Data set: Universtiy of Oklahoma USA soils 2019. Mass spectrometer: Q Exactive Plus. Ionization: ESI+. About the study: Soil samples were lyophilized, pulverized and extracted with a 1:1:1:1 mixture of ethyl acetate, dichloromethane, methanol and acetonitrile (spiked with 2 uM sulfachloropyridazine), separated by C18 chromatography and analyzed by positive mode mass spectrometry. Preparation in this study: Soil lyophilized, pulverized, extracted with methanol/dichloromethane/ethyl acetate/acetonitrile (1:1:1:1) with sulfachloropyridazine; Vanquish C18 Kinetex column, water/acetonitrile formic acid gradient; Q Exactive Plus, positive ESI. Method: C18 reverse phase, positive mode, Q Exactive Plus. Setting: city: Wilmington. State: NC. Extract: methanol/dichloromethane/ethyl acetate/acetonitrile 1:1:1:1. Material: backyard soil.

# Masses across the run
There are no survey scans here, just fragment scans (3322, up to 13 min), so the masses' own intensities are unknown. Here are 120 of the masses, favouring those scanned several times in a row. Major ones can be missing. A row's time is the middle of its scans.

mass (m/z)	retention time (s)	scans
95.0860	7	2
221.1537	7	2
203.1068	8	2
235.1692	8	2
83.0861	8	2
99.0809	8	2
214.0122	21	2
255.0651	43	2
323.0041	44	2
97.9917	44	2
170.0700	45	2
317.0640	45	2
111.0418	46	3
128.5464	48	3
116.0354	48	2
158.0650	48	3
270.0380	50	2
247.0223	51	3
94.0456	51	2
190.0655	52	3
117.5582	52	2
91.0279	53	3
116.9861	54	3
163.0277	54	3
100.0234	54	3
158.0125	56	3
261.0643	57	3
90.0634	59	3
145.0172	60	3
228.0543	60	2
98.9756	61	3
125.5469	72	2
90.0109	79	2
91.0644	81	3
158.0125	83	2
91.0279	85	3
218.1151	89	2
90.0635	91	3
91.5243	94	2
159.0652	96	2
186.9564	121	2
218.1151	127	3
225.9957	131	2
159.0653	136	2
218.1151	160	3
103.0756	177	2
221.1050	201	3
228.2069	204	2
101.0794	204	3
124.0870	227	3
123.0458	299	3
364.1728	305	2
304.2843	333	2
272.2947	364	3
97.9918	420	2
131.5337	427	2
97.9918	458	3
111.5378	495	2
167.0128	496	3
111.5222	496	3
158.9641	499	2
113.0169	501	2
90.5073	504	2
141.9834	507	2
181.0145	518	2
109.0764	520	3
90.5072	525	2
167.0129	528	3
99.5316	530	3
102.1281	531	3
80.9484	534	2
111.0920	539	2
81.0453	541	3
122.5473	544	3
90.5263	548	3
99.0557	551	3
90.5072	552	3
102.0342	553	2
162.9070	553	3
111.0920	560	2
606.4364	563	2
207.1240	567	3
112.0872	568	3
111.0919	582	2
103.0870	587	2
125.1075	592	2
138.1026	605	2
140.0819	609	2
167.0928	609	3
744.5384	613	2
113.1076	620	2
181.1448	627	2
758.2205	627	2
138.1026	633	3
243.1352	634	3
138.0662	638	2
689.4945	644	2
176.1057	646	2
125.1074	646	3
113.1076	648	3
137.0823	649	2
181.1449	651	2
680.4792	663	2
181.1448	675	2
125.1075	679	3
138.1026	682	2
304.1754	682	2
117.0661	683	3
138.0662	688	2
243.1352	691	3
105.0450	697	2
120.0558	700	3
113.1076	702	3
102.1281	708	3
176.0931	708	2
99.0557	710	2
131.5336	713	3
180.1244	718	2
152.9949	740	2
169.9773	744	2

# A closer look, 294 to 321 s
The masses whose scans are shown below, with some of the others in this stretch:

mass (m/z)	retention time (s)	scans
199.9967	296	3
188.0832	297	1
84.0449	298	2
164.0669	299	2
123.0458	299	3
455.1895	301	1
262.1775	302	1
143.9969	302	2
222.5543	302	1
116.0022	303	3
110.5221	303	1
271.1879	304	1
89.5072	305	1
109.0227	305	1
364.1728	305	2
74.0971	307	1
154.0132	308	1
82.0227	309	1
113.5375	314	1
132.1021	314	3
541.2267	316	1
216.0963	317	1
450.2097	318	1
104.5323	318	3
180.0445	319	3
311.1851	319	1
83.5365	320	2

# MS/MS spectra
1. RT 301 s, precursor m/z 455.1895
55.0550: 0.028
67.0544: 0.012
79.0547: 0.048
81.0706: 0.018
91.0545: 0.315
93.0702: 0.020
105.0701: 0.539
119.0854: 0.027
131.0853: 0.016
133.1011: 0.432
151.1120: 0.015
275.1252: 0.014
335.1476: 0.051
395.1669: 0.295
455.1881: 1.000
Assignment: Ion C20H32NaO10+, likely [M+Na]+ of C20H32O10; structure open. Estimated probability 0.75.
Assigned peaks:
55.0550 = C4H7+
79.0547 = C6H7+
91.0545 = C7H7+
105.0701 = C8H9+
119.0854 = C9H11+
133.1011 = C10H13+
395.1669 = C18H28NaO8+ (loss of C2H4O2)
455.1881 = precursor

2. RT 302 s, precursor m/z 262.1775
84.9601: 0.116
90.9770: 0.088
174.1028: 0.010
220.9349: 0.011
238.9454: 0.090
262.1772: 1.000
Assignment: Reads as inorganic or metal-containing ion. Estimated probability 0.80.

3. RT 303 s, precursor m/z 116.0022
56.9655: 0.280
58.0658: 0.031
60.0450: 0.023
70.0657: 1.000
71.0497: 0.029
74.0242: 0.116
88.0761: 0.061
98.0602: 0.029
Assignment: No confident match or formula.

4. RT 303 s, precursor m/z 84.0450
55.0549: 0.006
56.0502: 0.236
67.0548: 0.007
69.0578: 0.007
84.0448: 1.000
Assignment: Ion C4H6NO+, likely [M+H]+ of C4H5NO; structure open. Estimated probability 0.80.
Assigned peaks:
56.0502 = C3H6N+ (loss of CO)
84.0448 = precursor

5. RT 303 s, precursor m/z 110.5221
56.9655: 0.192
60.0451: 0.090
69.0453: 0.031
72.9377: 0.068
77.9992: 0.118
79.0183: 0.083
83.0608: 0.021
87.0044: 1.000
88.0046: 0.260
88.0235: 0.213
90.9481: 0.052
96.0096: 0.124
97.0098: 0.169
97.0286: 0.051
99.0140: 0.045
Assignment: No confident match or formula.

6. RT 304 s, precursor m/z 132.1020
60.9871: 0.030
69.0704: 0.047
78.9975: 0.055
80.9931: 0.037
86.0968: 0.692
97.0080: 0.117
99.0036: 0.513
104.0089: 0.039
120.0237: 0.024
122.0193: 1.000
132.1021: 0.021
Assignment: The ion is C6H14NO2+. Some main peaks are unassigned, so the spectrum may be mixed.

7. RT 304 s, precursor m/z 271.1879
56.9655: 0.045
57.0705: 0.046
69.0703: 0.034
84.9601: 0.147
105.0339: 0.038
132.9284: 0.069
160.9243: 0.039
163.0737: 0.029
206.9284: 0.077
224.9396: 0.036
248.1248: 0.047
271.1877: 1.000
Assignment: Small ions: 69.0703 C5H9+, 57.0705 C4H9+.

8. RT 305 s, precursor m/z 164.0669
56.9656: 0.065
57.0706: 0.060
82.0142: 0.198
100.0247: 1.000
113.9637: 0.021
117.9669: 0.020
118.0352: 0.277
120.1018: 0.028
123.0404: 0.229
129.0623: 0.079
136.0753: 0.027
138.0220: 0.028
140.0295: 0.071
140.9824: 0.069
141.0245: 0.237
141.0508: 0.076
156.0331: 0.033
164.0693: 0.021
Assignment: Likely magnesium adduct ion: MgC6H10N3O+. Estimated probability 0.56.

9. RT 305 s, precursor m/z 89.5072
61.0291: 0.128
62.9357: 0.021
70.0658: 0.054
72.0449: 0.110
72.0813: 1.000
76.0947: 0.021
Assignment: No confident match or formula.

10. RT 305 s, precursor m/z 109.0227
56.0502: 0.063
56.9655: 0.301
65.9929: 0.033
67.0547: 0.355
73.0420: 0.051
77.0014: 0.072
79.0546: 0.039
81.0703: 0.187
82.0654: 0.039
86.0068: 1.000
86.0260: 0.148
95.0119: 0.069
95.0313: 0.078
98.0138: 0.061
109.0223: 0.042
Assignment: Unknown.

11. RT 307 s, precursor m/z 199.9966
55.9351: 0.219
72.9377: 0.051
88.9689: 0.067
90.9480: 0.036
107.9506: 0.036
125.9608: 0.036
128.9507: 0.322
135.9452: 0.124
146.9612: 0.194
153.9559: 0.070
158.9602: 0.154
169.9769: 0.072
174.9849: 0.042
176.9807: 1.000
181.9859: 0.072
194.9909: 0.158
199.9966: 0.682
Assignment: Reads as inorganic or metal-containing ion. Estimated probability 0.80.

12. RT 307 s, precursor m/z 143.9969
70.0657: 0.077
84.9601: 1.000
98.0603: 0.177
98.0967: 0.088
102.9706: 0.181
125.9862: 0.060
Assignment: Reads as inorganic or metal-containing ion. A better scan would help confirm this. Estimated probability 0.78.

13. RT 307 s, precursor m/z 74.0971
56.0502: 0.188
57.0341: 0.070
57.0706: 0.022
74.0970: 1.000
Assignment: Best ion formula, uncertain: C4H12N+.

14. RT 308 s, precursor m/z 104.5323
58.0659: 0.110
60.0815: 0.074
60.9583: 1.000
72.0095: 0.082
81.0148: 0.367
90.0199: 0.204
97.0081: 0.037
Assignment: Unknown.

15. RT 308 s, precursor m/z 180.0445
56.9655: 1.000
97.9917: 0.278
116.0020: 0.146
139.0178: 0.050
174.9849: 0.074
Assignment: Likely calcium adduct ion: CaC6H10N3O+. Estimated probability 0.59.

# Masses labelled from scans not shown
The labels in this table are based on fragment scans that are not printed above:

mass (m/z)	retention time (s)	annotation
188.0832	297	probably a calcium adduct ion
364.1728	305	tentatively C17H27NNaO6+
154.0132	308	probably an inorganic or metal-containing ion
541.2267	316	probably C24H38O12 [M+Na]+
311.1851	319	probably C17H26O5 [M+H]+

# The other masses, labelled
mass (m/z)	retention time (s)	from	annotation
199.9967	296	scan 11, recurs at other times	probably an inorganic or metal-containing ion (perhaps background, or a peak's tail)
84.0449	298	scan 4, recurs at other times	probably C4H5NO [M+H]+ (perhaps background, or a peak's tail)
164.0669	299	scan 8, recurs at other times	probably a magnesium adduct ion (perhaps background, or a peak's tail)
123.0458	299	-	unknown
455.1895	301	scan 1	probably C20H32O10 [M+Na]+
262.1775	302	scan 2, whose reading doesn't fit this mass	unknown
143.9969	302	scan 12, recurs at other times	probably an inorganic or metal-containing ion (perhaps background, or a peak's tail)
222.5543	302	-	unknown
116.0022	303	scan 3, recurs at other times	unknown (perhaps background, or a peak's tail)
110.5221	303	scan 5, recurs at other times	unknown (perhaps background, or a peak's tail)
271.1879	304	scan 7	unknown
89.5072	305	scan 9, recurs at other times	unknown (perhaps background, or a peak's tail)
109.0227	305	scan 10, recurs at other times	unknown (perhaps background, or a peak's tail)
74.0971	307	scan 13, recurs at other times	tentatively C4H12N+ (perhaps background, or a peak's tail)
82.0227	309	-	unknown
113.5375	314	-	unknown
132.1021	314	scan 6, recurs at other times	probably C6H14NO2+ (the spectrum may be mixed) (perhaps background, or a peak's tail)
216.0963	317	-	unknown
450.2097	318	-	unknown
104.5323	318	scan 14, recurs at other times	unknown (perhaps background, or a peak's tail)
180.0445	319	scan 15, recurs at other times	probably a calcium adduct ion (perhaps background, or a peak's tail)
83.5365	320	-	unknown